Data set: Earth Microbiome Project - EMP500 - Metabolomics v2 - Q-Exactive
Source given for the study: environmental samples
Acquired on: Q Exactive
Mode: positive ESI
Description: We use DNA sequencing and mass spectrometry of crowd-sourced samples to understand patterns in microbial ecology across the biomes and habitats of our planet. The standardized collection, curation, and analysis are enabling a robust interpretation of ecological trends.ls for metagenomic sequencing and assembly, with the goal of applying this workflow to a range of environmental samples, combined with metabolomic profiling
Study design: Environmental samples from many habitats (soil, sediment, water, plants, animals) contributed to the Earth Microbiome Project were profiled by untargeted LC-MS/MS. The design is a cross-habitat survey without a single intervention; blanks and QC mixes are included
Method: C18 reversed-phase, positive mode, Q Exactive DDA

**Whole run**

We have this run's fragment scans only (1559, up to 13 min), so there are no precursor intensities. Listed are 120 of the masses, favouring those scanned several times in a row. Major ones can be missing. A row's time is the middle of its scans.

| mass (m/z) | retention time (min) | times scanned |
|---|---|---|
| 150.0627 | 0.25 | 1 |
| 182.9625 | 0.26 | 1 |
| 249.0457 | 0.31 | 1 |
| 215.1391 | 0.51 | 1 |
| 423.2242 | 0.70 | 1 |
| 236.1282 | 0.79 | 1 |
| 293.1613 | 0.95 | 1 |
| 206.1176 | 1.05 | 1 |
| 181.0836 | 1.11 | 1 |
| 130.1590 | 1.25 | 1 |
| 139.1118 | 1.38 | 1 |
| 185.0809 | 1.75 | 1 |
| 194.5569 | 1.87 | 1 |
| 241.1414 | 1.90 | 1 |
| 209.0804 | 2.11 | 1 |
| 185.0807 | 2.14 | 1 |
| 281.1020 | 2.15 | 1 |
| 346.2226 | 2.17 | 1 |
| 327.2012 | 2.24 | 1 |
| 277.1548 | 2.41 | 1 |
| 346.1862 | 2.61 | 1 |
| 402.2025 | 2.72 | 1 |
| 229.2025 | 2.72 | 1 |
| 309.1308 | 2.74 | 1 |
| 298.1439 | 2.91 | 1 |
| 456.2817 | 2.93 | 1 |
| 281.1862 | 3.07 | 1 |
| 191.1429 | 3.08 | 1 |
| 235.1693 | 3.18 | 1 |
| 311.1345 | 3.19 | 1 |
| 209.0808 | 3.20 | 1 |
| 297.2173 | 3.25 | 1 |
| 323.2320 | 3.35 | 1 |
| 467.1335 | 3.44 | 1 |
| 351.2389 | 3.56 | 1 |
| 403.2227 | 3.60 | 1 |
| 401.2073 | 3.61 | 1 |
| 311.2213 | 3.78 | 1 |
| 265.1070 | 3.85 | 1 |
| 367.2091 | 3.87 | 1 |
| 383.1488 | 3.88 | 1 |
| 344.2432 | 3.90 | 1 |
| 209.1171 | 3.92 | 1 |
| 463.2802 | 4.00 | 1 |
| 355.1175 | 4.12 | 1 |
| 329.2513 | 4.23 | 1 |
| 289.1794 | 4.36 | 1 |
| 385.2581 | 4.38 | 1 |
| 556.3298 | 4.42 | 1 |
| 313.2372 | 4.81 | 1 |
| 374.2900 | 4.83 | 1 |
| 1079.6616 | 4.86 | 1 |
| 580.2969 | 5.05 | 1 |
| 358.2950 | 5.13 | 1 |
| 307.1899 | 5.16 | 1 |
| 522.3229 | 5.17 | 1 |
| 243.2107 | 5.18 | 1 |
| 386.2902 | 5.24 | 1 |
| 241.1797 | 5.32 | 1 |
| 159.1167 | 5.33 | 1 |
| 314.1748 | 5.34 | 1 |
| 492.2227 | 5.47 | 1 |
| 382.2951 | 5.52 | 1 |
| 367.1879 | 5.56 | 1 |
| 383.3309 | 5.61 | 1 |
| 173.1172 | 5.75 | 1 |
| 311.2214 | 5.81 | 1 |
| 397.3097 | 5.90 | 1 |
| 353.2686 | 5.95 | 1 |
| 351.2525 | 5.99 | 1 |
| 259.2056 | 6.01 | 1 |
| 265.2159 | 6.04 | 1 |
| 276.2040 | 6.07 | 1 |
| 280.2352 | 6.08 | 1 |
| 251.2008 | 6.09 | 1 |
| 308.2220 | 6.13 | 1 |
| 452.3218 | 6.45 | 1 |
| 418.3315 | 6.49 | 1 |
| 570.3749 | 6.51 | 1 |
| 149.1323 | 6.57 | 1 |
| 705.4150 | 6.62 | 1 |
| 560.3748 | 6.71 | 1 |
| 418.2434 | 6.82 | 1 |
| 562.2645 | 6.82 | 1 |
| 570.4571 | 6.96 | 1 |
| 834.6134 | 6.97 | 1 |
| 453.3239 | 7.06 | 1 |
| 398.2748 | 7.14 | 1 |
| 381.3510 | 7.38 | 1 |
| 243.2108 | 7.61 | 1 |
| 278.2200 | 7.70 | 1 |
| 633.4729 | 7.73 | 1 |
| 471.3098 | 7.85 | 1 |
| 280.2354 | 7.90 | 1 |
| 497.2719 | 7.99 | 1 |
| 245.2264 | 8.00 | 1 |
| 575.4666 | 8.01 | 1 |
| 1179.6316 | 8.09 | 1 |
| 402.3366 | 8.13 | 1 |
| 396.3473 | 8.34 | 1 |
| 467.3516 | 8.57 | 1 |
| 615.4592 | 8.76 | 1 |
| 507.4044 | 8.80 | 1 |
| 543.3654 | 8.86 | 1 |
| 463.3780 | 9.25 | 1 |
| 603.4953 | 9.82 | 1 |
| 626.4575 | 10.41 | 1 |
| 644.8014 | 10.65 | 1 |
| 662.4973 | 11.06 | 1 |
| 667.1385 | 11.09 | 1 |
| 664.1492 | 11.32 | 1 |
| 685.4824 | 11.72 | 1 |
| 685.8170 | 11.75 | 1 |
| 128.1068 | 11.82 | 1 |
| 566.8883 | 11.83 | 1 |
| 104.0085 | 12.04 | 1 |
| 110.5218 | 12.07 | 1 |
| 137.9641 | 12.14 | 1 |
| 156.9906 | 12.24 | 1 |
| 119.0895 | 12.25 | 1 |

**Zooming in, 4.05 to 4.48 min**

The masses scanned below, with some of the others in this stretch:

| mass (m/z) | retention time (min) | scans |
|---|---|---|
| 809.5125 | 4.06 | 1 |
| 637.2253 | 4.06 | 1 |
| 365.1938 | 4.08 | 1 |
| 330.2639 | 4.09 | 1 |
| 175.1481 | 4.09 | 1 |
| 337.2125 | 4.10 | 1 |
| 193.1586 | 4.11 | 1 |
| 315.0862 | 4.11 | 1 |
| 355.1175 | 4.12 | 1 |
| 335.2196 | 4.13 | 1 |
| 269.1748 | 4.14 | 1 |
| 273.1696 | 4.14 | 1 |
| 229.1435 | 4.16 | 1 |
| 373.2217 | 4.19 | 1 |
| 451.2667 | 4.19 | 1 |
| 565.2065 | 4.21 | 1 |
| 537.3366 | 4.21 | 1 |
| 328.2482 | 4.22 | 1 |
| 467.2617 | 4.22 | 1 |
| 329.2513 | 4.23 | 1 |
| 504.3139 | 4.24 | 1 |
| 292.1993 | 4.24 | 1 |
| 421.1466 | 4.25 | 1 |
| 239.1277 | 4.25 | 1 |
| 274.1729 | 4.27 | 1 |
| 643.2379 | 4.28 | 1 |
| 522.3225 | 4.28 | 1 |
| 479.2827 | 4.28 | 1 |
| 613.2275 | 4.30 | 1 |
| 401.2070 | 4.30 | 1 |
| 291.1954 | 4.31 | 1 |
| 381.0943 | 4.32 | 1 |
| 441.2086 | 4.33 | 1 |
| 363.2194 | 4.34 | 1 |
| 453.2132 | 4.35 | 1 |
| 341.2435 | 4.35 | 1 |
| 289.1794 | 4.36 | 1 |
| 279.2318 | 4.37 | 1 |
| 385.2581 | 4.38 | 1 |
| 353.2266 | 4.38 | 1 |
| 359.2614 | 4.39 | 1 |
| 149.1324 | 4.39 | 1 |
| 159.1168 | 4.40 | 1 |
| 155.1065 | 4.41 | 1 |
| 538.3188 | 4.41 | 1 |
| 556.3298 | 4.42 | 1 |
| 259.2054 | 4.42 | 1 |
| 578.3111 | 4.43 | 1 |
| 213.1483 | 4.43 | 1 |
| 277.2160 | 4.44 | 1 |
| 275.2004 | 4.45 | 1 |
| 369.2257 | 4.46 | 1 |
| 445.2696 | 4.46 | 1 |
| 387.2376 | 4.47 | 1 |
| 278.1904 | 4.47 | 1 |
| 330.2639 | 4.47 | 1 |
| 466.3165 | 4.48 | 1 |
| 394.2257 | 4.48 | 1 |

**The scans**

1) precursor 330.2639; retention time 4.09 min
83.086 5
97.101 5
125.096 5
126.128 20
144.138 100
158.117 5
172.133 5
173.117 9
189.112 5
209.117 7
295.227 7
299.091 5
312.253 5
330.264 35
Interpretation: Ion formula C18H36NO4+; adduct and structure open.
Assigned peaks:
- 83.086 C6H11+
- 97.101 C7H13+
- 125.096 C8H13O+
- 126.128 C8H16N+
- 144.138 C8H18NO+ loss of C10H18O3
- 158.117 C8H16NO2+ loss of C10H20O2
- 172.133 C9H18NO2+ loss of C9H18O2
- 173.117 C9H17O3+ loss of C9H19NO
- 189.112 C9H17O4+ loss of C9H19N
- 295.227 C18H31O3+ loss of H2O + NH3
- 312.253 C18H34NO3+ loss of H2O
- 330.264 precursor

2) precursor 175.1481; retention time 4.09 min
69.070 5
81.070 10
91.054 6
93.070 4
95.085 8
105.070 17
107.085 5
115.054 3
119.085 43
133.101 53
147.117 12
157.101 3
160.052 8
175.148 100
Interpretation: Ion formula C13H19+; adduct and structure open.
Assigned peaks:
- 69.070 C5H9+ loss of C8H10
- 81.070 C6H9+ loss of C7H10
- 91.054 C7H7+ loss of C6H12
- 93.070 C7H9+ loss of C6H10
- 95.085 C7H11+ loss of C6H8
- 105.070 C8H9+ loss of C5H10
- 107.085 C8H11+ loss of C5H8
- 119.085 C9H11+ loss of C4H8
- 133.101 C10H13+ loss of C3H6
- 147.117 C11H15+ loss of C2H4
- 175.148 precursor
Ranked candidates for C13H20O [M+H-H2O]+:
- 2,5,5-trimethyl-1,3,6,7-tetrahydronaphthalen-2-ol, CC1(O)CC=C2C(=CCCC2(C)C)C1 (12%)
- CC1=CC2=CC(O)CC(C)(C)C2CC1 (in silico) (3%)
- something else (85%)

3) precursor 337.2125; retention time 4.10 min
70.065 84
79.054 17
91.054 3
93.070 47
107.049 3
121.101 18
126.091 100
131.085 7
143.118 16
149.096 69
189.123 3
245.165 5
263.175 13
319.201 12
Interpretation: Ion C18H29N2O4+, likely [M+H]+ of C18H28N2O4; structure open.
Assigned peaks:
- 70.065 C4H8N+
- 79.054 C6H7+
- 93.070 C7H9+
- 121.101 C9H13+
- 126.091 C7H12NO+
- 131.085 C10H11+
- 143.118 C7H15N2O+ loss of C11H14O3
- 149.096 C10H13O+ loss of C8H16N2O3
- 245.165 C15H21N2O+ loss of C3H8O3
- 263.175 C15H23N2O2+ loss of C3H6O2
- 319.201 C18H27N2O3+ loss of H2O

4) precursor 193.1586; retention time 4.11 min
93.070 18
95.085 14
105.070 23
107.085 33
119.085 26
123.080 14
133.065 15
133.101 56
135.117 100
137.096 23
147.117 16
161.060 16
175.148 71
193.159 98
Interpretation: Ion C13H21O+, likely [M+H]+ of C13H20O; structure open.
Assigned peaks:
- 93.070 C7H9+ loss of C6H12O
- 95.085 C7H11+ loss of C6H10O
- 105.070 C8H9+ loss of C5H12O
- 107.085 C8H11+ loss of C5H10O
- 119.085 C9H11+ loss of C4H10O
- 123.080 C8H11O+ loss of C5H10
- 133.101 C10H13+ loss of C3H8O
- 135.117 C10H15+ loss of C3H6O
- 137.096 C9H13O+ loss of C4H8
- 147.117 C11H15+ loss of C2H6O
- 175.148 C13H19+ loss of H2O
- 193.159 precursor
Ranked candidates for C13H20O [M+H]+:
- Ionone, CC(=O)C=CC1C(C)=CCCC1(C)C (7%)
- 1-(3-methyl-6-prop-1-en-2-ylcyclohex-2-en-1-yl)propan-2-one, C=C(C)C1CCC(C)=CC1CC(C)=O (5%)
- pseudoionone, CC(=O)C=CC=C(C)CCC=C(C)C (4%)
- something else (84%)

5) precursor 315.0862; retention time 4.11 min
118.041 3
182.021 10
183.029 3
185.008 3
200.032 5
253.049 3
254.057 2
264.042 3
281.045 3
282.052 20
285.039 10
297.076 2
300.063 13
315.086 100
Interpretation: Ion C17H15O6+, likely [M+H]+ of C17H14O6; structure open.
Assigned peaks:
- 118.041 C8H6O+•
- 182.021 C8H6O5+•
- 183.029 C8H7O5+ loss of C9H8O
- 185.008 C7H5O6+ loss of C10H10
- 200.032 C8H8O6+•
- 253.049 C15H9O4+ loss of C2H6O2
- 281.045 C16H9O5+
- 282.052 C16H10O5+•
- 285.039 C15H9O6+ loss of C2H6
- 297.076 C17H13O5+ loss of H2O
- 300.063 C16H12O6+•
- 315.086 precursor

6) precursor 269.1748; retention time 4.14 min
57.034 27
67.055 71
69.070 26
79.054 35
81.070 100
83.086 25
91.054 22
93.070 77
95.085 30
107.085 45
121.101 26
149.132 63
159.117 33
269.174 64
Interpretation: Ion formula C15H25O4+; adduct and structure open.
Assigned peaks:
- 57.034 C3H5O+
- 67.055 C5H7+
- 69.070 C5H9+
- 79.054 C6H7+ loss of C9H18O4
- 81.070 C6H9+ loss of C9H16O4
- 83.086 C6H11+ loss of C9H14O4
- 91.054 C7H7+ loss of C8H18O4
- 93.070 C7H9+ loss of C8H16O4
- 95.085 C7H11+ loss of C8H14O4
- 107.085 C8H11+ loss of C7H14O4
- 121.101 C9H13+ loss of C6H12O4
- 149.132 C11H17+ loss of C4H8O4
- 159.117 C12H15+
- 269.174 precursor

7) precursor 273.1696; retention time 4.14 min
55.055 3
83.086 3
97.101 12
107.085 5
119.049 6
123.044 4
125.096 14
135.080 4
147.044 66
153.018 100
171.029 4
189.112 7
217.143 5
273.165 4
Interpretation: Ion formula probably C14H25O5+. This scan alone may not settle the call.

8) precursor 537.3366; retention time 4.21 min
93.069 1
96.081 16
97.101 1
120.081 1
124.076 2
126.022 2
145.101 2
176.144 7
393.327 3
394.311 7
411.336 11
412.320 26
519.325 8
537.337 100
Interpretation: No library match. Candidate ion formulas, none certain: C29H49N2O5S+ 0.29. Losses from the precursor: H2O to 519.325. Low-mass fragments fit 145.101 C11H13+, 124.076 C7H10NO+, 96.081 C6H10N+.

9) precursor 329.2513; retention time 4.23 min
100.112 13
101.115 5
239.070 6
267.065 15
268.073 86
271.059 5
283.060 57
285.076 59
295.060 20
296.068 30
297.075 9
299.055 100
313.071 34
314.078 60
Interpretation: Ion formula C18H34NO4+; adduct and structure open. The selected precursor is its M+1 isotope peak.

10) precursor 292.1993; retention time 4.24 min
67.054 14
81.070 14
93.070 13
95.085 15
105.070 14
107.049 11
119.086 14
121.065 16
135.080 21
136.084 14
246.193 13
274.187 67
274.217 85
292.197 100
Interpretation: Ion formula probably C18H27O3+. The selected precursor is its M+1 isotope peak.

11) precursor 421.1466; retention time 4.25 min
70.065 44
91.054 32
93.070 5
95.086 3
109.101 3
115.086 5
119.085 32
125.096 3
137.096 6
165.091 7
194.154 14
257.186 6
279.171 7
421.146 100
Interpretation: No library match. Candidate ion formulas, none certain: C17H21N6O7+ 0.18; C17H29N2O6S2+ 0.13. Low-mass fragments fit 165.091 C10H13O2+, 137.096 C9H13O+, 125.096 C8H13O+, 119.085 C9H11+, 115.086 C5H11N2O+, 109.101 C8H13+, 95.086 C7H11+, 93.070 C7H9+, 91.054 C7H7+, 70.065 C4H8N+. Often a marker: 91.054 (benzyl or tropylium), 70.065 (proline immonium); isomers are possible.

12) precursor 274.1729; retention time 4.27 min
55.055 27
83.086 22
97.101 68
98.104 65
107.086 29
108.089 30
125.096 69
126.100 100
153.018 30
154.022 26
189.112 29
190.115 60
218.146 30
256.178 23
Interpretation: Ion formula probably C14H25O5+. The selected precursor is its M+1 isotope peak.

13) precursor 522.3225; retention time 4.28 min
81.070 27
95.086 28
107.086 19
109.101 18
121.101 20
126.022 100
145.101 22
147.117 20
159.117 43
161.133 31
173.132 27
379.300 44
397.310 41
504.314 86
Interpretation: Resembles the [M+H-2H2O]+ spectrum of taurohyocholic acid (CC(CCC(=O)NCCS(=O)(=O)O)C1CCC2C3C(O)C(O)C4CC(O)CCC4(C)C3CCC12C, m/z 480.2778); the precursor differs by +C3H6. 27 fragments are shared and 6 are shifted. Ion formula C29H48NO5S+. The link is tentative.
Assigned peaks:
- 81.070 C6H9+
- 95.086 C7H11+
- 107.086 C8H11+
- 109.101 C8H13+
- 121.101 C9H13+
- 126.022 C2H8NO3S+
- 145.101 C11H13+
- 147.117 C11H15+
- 159.117 C12H15+
- 161.133 C12H17+
- 173.132 C13H17+
- 379.300 C27H39O+
- 397.310 C27H41O2+ loss of C2H7NO3S
- 504.314 C29H46NO4S+ loss of H2O

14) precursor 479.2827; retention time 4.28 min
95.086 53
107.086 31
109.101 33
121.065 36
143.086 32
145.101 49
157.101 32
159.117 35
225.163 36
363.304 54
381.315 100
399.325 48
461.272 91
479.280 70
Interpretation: Ion formula probably C27H43O5S+.
Assigned peaks:
- 95.086 C7H11+
- 107.086 C8H11+
- 109.101 C8H13+
- 121.065 C8H9O+
- 143.086 C11H11+
- 145.101 C11H13+
- 157.101 C12H13+
- 159.117 C12H15+
- 225.163 C17H21+
- 381.315 C27H41O+ loss of H2O4S
- 399.325 C27H43O2+ loss of SO3
- 461.272 C27H41O4S+ loss of H2O
- 479.280 precursor

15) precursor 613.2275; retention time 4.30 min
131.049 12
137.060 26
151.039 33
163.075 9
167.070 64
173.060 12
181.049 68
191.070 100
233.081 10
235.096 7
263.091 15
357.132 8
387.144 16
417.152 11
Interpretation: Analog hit: HDPP-syringaresinol | COc1cc(C(=O)C(CO)Oc2c(OC)cc(C3OCC4C(c5cc(OC)c(O)c(OC)c5)OCC34)cc2OC)cc(OC)c1O | [M+H]+ | delta -30.0106 | -CH2O. (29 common, 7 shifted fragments) Formula C32H36O12, [M+H]+. The link is tentative.
Assigned peaks:
- 131.049 C9H7O+
- 137.060 C8H9O2+
- 151.039 C8H7O3+
- 163.075 C10H11O2+
- 167.070 C9H11O3+
- 173.060 C11H9O2+
- 181.049 C9H9O4+
- 191.070 C11H11O3+
- 233.081 C13H13O4+
- 235.096 C13H15O4+
- 263.091 C14H15O5+
- 387.144 C21H23O7+

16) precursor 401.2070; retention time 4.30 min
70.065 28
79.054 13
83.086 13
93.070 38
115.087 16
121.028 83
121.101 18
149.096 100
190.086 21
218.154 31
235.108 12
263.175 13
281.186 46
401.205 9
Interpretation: Ion C22H29N2O5+, likely [M+H]+ of C22H28N2O5; structure open.
Assigned peaks:
- 70.065 C4H8N+
- 79.054 C6H7+
- 83.086 C6H11+
- 93.070 C7H9+
- 115.087 C5H11N2O+
- 121.028 C7H5O2+
- 121.101 C9H13+
- 149.096 C10H13O+
- 190.086 C11H12NO2+
- 218.154 C14H20NO+ loss of C8H9NO4
- 235.108 C12H15N2O3+ loss of C10H14O2
- 263.175 C15H23N2O2+ loss of C7H6O3
- 281.186 C15H25N2O3+ loss of C7H4O2
- 401.205 precursor

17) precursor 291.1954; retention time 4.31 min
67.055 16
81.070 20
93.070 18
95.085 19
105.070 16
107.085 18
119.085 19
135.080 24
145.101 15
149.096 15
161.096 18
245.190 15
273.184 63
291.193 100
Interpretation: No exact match. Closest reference: FA 18:2;O3 ([M+H-2H2O]+ 293.2111), shifted by -2.0157 (-H2). 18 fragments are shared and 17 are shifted. That gives C18H27O3+. The link is tentative.
Assigned peaks:
- 67.055 C5H7+
- 81.070 C6H9+
- 93.070 C7H9+ loss of C11H18O3
- 95.085 C7H11+ loss of C11H16O3
- 105.070 C8H9+ loss of C10H18O3
- 107.085 C8H11+ loss of C10H16O3
- 119.085 C9H11+ loss of C9H16O3
- 135.080 C9H11O+ loss of C9H16O2
- 145.101 C11H13+ loss of C7H14O3
- 149.096 C10H13O+ loss of C8H14O2
- 161.096 C11H13O+ loss of C7H14O2
- 245.190 C17H25O+ loss of CH2O2
- 273.184 C18H25O2+ loss of H2O
- 291.193 precursor

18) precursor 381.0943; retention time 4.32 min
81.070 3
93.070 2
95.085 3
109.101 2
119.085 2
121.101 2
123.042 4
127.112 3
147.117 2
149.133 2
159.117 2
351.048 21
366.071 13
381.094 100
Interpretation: Ion C19H18NaO7+, likely [M+Na]+ of C19H18O7; structure open.
Assigned peaks:
- 81.070 C6H9+
- 93.070 C7H9+
- 95.085 C7H11+
- 109.101 C8H13+
- 119.085 C9H11+
- 121.101 C9H13+
- 123.042 C5H8NaO2+
- 147.117 C11H15+
- 159.117 C12H15+
- 351.048 C17H12NaO7+ loss of C2H6
- 366.071 C18H15NaO7+•
- 381.094 precursor

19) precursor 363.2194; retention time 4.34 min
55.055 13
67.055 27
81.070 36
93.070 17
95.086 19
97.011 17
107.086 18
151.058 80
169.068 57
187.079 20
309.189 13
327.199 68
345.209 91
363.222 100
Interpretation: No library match. Candidate ion formulas, none certain: C18H35O5S+ 0.36. Losses from the precursor: H2O to 345.209, 2 H2O to 327.199, 3 H2O to 309.189. Low-mass fragments fit 107.086 C8H11+, 95.086 C7H11+, 93.070 C7H9+, 81.070 C6H9+, 67.055 C5H7+.

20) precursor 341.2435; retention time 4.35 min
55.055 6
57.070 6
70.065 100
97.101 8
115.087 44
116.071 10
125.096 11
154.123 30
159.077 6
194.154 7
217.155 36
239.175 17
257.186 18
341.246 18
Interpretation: Ion formula C18H33N2O4+; adduct and structure open. Class: Carboxylic acids and derivatives.
Assigned peaks:
- 55.055 C4H7+
- 57.070 C4H9+
- 70.065 C4H8N+
- 97.101 C7H13+
- 115.087 C5H11N2O+
- 116.071 C5H10NO2+
- 125.096 C8H13O+
- 154.123 C9H16NO+ loss of C9H17NO3
- 159.077 C6H11N2O3+ loss of C12H22O
- 194.154 C12H20NO+ loss of C6H13NO3
- 217.155 C10H21N2O3+ loss of C8H12O
- 239.175 C13H23N2O2+ loss of C5H10O2
- 257.186 C13H25N2O3+ loss of C5H8O
- 341.246 precursor

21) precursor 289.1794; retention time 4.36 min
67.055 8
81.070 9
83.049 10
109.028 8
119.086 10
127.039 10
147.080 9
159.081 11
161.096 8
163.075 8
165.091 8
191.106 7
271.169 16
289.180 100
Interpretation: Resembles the [M+H-H2O]+ spectrum of FA 18:4+1O (CCC=CCC1C(=O)C=CC1CCCCCCCC(=O)O, m/z 275.2006); the precursor differs by +O -H2. 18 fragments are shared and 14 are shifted. That gives C18H25O3+. The formula is firmer than the structure.
Assigned peaks:
- 81.070 C6H9+
- 109.028 C6H5O2+ loss of C12H20O
- 119.086 C9H11+ loss of C9H14O3
- 147.080 C10H11O+ loss of C8H14O2
- 159.081 C11H11O+ loss of C7H14O2
- 161.096 C11H13O+ loss of C7H12O2
- 163.075 C10H11O2+ loss of C8H14O
- 165.091 C10H13O2+ loss of C8H12O
- 271.169 C18H23O2+ loss of H2O
- 289.180 precursor

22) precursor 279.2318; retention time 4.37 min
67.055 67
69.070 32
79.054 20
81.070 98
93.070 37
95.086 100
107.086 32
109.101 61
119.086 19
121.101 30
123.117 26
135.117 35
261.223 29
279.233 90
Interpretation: Ion formula C18H31O2+; adduct and structure open. Class: Fatty Acyls.
Assigned peaks:
- 67.055 C5H7+
- 69.070 C5H9+
- 79.054 C6H7+
- 81.070 C6H9+ loss of C12H22O2
- 93.070 C7H9+ loss of C11H22O2
- 95.086 C7H11+ loss of C11H20O2
- 107.086 C8H11+ loss of C10H20O2
- 109.101 C8H13+ loss of C10H18O2
- 119.086 C9H11+ loss of C9H20O2
- 121.101 C9H13+ loss of C9H18O2
- 123.117 C9H15+ loss of C9H16O2
- 135.117 C10H15+ loss of C8H16O2
- 279.233 precursor

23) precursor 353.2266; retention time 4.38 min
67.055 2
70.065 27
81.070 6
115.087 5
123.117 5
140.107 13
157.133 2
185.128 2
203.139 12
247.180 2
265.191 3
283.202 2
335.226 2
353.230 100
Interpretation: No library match. Formula: undetermined. Low-mass fragments fit 157.133 C8H17N2O+, 140.107 C8H14NO+, 123.117 C9H15+, 115.087 C5H11N2O+, 81.070 C6H9+, 70.065 C4H8N+, 67.055 C5H7+. Often a marker: 70.065 (proline immonium); isomers are possible.

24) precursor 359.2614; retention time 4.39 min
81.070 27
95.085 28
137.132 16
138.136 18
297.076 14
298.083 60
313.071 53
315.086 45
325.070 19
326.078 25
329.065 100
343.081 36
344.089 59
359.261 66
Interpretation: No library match. Formula: undetermined. Low-mass fragments fit 137.132 C10H17+, 95.085 C7H11+, 81.070 C6H9+.

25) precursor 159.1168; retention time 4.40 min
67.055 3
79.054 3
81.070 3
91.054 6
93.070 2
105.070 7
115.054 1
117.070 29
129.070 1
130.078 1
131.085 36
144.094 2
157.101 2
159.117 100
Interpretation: Ion formula C12H15+; adduct and structure open.
Assigned peaks:
- 67.055 C5H7+ loss of C7H8
- 79.054 C6H7+ loss of C6H8
- 81.070 C6H9+ loss of C6H6
- 91.054 C7H7+ loss of C5H8
- 93.070 C7H9+ loss of C5H6
- 105.070 C8H9+ loss of C4H6
- 117.070 C9H9+ loss of C3H6
- 131.085 C10H11+ loss of C2H4
- 159.117 precursor

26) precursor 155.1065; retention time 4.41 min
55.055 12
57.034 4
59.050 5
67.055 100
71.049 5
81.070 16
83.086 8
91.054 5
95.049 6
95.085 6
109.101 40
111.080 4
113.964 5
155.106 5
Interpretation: Ion formula C9H15O2+; adduct and structure open.
Assigned peaks:
- 55.055 C4H7+ loss of C5H8O2
- 59.050 C3H7O+ loss of C6H8O
- 67.055 C5H7+ loss of C4H8O2
- 71.049 C4H7O+ loss of C5H8O
- 81.070 C6H9+ loss of C3H6O2
- 83.086 C6H11+ loss of C3H4O2
- 91.054 C7H7+
- 95.049 C6H7O+ loss of C3H8O
- 95.085 C7H11+ loss of C2H4O2
- 109.101 C8H13+ loss of CH2O2
- 155.106 precursor

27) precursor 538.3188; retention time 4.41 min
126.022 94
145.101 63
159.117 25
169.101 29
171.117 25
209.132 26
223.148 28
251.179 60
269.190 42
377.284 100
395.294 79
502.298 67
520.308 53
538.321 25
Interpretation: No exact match. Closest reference: (((3a,7a)-3,7-dihydroxy-12-oxo-24-oxocholan-24-yl)amino)ethanesulfonic acid, CC(CCC(=O)NCCS(=O)(=O)O)C1CCC2C3C(O)CC4CC(O)CCC4(C)C3CC(=O)C12C ([M+H-H2O]+ 496.2727), shifted by +42.0470 (+C3H6). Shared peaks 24, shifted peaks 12. Ion formula C29H48NO6S+. Treat the relationship as a lead only.
Assigned peaks:
- 126.022 C2H8NO3S+
- 145.101 C11H13+
- 159.117 C12H15+
- 169.101 C13H13+
- 171.117 C13H15+
- 209.132 C16H17+
- 223.148 C17H19+
- 251.179 C19H23+
- 269.190 C19H25O+
- 377.284 C27H37O+
- 395.294 C27H39O2+
- 538.321 precursor

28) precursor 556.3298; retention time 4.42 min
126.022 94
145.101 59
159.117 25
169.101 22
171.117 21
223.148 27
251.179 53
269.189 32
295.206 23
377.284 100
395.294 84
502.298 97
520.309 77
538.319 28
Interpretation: Ion formula C29H50NO7S+; adduct and structure open. Class: Steroids and steroid derivatives.
Assigned peaks:
- 126.022 C2H8NO3S+
- 145.101 C11H13+
- 159.117 C12H15+
- 169.101 C13H13+
- 171.117 C13H15+
- 223.148 C17H19+
- 251.179 C19H23+
- 269.189 C19H25O+
- 295.206 C21H27O+
- 377.284 C27H37O+
- 395.294 C27H39O2+
- 502.298 C29H44NO4S+ loss of 3 H2O
- 520.309 C29H46NO5S+ loss of 2 H2O
- 538.319 C29H48NO6S+ loss of H2O
Ranked candidates for C29H49NO7S [M+H]+:
- CC(CCCC(C)C1CCC2C3C(O)CC4CC(=O)CCC4(C)C3CC(O)C12C)C(=O)NCCS(=O)(=O)O (in silico) (10%)
- something else (90%)

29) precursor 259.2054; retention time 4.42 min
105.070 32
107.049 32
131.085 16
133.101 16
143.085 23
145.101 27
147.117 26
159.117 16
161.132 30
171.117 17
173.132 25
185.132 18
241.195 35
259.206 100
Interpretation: Ion formula C18H27O+; adduct and structure open. Class: Fatty Acyls.
Assigned peaks:
- 105.070 C8H9+ loss of C10H18O
- 107.049 C7H7O+ loss of C11H20
- 131.085 C10H11+ loss of C8H16O
- 133.101 C10H13+ loss of C8H14O
- 143.085 C11H11+ loss of C7H16O
- 145.101 C11H13+ loss of C7H14O
- 147.117 C11H15+ loss of C7H12O
- 159.117 C12H15+ loss of C6H12O
- 161.132 C12H17+ loss of C6H10O
- 171.117 C13H15+ loss of C5H12O
- 173.132 C13H17+ loss of C5H10O
- 185.132 C14H17+ loss of C4H10O
- 241.195 C18H25+ loss of H2O
- 259.206 precursor

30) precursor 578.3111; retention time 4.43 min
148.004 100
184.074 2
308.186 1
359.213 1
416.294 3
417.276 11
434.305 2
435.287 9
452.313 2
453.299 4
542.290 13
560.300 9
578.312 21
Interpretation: Ion C29H49NNaO7S+, likely [M+Na]+ of C29H49NO7S; structure open. Class: Steroids and steroid derivatives.
Assigned peaks:
- 560.300 C29H47NNaO6S+ loss of H2O
- 578.312 precursor

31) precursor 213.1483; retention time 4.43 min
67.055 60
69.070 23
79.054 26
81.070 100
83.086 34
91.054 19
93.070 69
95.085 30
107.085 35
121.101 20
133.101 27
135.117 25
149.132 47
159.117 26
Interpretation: Ion formula C12H21O3+; adduct and structure open.
Assigned peaks:
- 67.055 C5H7+ loss of C7H14O3
- 69.070 C5H9+ loss of C7H12O3
- 79.054 C6H7+ loss of C6H14O3
- 81.070 C6H9+ loss of C6H12O3
- 83.086 C6H11+ loss of C6H10O3
- 91.054 C7H7+
- 93.070 C7H9+ loss of C5H12O3
- 95.085 C7H11+ loss of C5H10O3
- 107.085 C8H11+ loss of C4H10O3
- 121.101 C9H13+ loss of C3H8O3
- 133.101 C10H13+
- 135.117 C10H15+ loss of C2H6O3
- 149.132 C11H17+ loss of CH2O2 + H2O
- 159.117 C12H15+ loss of 3 H2O

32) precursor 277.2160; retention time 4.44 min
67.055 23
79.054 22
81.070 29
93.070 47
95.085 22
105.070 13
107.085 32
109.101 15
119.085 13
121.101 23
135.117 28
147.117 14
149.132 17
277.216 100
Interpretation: Ion formula C18H29O2+; adduct and structure open.
Assigned peaks:
- 67.055 C5H7+
- 79.054 C6H7+ loss of C12H22O2
- 81.070 C6H9+ loss of C12H20O2
- 93.070 C7H9+ loss of C11H20O2
- 95.085 C7H11+ loss of C11H18O2
- 105.070 C8H9+ loss of C10H20O2
- 107.085 C8H11+ loss of C10H18O2
- 109.101 C8H13+ loss of C10H16O2
- 119.085 C9H11+ loss of C9H18O2
- 121.101 C9H13+ loss of C9H16O2
- 135.117 C10H15+ loss of C8H14O2
- 147.117 C11H15+ loss of C7H14O2
- 149.132 C11H17+ loss of C7H12O2
- 277.216 precursor

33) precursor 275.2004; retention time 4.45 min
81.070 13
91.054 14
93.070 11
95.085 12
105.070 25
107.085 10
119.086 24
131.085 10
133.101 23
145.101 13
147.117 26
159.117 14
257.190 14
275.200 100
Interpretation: Ion formula C18H27O2+; adduct and structure open. Class: Fatty Acyls.
Assigned peaks:
- 81.070 C6H9+ loss of C12H18O2
- 91.054 C7H7+ loss of C11H20O2
- 93.070 C7H9+ loss of C11H18O2
- 95.085 C7H11+ loss of C11H16O2
- 105.070 C8H9+ loss of C10H18O2
- 107.085 C8H11+ loss of C10H16O2
- 119.086 C9H11+ loss of C9H16O2
- 131.085 C10H11+ loss of C8H16O2
- 133.101 C10H13+ loss of C8H14O2
- 145.101 C11H13+ loss of C7H14O2
- 147.117 C11H15+ loss of C7H12O2
- 159.117 C12H15+ loss of C6H12O2
- 257.190 C18H25O+ loss of H2O
- 275.200 precursor

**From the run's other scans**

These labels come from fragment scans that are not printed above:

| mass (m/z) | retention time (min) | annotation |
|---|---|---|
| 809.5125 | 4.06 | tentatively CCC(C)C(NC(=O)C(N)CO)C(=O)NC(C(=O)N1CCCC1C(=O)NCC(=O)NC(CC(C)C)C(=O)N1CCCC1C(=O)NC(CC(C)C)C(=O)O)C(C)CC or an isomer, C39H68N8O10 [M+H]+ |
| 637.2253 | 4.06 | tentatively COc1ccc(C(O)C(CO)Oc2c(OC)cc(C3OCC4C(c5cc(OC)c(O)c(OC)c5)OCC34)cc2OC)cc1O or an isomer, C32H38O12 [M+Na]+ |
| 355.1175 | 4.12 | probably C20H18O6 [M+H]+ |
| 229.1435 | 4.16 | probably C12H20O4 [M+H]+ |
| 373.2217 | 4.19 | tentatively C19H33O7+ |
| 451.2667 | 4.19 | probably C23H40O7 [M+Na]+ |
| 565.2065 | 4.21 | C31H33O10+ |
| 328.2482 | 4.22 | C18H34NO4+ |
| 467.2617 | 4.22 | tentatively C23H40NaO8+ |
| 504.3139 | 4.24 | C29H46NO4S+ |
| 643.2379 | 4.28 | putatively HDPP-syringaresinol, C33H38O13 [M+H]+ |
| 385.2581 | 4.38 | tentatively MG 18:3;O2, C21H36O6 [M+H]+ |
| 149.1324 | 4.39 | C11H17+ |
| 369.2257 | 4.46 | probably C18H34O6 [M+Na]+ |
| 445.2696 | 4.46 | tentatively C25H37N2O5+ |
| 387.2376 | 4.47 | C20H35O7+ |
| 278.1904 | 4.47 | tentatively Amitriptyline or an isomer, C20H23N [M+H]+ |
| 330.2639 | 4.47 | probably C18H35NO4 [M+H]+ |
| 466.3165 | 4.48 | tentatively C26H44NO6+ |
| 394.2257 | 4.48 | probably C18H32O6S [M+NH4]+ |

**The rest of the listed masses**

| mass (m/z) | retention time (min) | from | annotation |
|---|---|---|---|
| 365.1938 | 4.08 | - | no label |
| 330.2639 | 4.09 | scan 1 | C18H36NO4+ |
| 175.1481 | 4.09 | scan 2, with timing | probably [M+H-H2O]+ of the molecule that gives 193.1586 (C13H20O) |
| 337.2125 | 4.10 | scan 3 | probably C18H28N2O4 [M+H]+ |
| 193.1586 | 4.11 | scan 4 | probably C13H20O [M+H]+ |
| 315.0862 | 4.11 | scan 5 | probably C17H14O6 [M+H]+ |
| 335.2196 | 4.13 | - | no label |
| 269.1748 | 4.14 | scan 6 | C15H25O4+ |
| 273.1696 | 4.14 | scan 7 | tentatively C14H25O5+ |
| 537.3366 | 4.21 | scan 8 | no label |
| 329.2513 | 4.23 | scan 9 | perhaps an isotope peak of C18H34NO4+ |
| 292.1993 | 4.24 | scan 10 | perhaps an isotope peak of C18H27O3+ |
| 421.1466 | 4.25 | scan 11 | no label |
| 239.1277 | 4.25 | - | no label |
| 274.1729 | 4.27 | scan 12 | perhaps an isotope peak of C14H25O5+ |
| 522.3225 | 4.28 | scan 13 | C29H48NO5S+ |
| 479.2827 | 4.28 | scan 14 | tentatively C27H43O5S+ |
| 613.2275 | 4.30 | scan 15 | probably C32H36O12 [M+H]+ |
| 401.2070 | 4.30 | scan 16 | probably C22H28N2O5 [M+H]+ |
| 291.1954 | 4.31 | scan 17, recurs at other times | C18H27O3+ (perhaps background, or a peak's tail) |
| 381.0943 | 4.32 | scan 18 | probably C19H18O7 [M+Na]+ |
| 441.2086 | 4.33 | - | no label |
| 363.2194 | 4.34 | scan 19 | no label |
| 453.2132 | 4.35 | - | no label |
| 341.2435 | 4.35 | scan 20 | C18H33N2O4+ |
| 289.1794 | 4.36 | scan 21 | C18H25O3+ |
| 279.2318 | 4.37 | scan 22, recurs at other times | C18H31O2+ (perhaps background, or a peak's tail) |
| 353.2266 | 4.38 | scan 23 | no label |
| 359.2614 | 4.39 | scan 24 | no label |
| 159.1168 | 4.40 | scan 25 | C12H15+ |
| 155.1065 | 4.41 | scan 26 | C9H15O2+ |
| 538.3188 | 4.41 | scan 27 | C29H48NO6S+ |
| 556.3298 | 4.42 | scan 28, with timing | probably [M+H]+ of the molecule that gives 578.3111 (C29H49NO7S) |
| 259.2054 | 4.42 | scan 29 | C18H27O+ |
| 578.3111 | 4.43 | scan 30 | probably C29H49NO7S [M+Na]+ |
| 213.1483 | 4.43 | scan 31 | C12H21O3+ |
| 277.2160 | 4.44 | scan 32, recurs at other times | C18H29O2+ (perhaps background, or a peak's tail) |
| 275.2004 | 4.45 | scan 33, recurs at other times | C18H27O2+ (perhaps background, or a peak's tail) |

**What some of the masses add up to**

- At 4.11 min, 2 masses probably come from one molecule, C13H20O: 193.1586 [M+H]+ and 175.1481 [M+H-H2O]+.
- At 4.43 min, 2 masses probably come from one molecule, C29H49NO7S: 578.3111 [M+Na]+ and 556.3298 [M+H]+.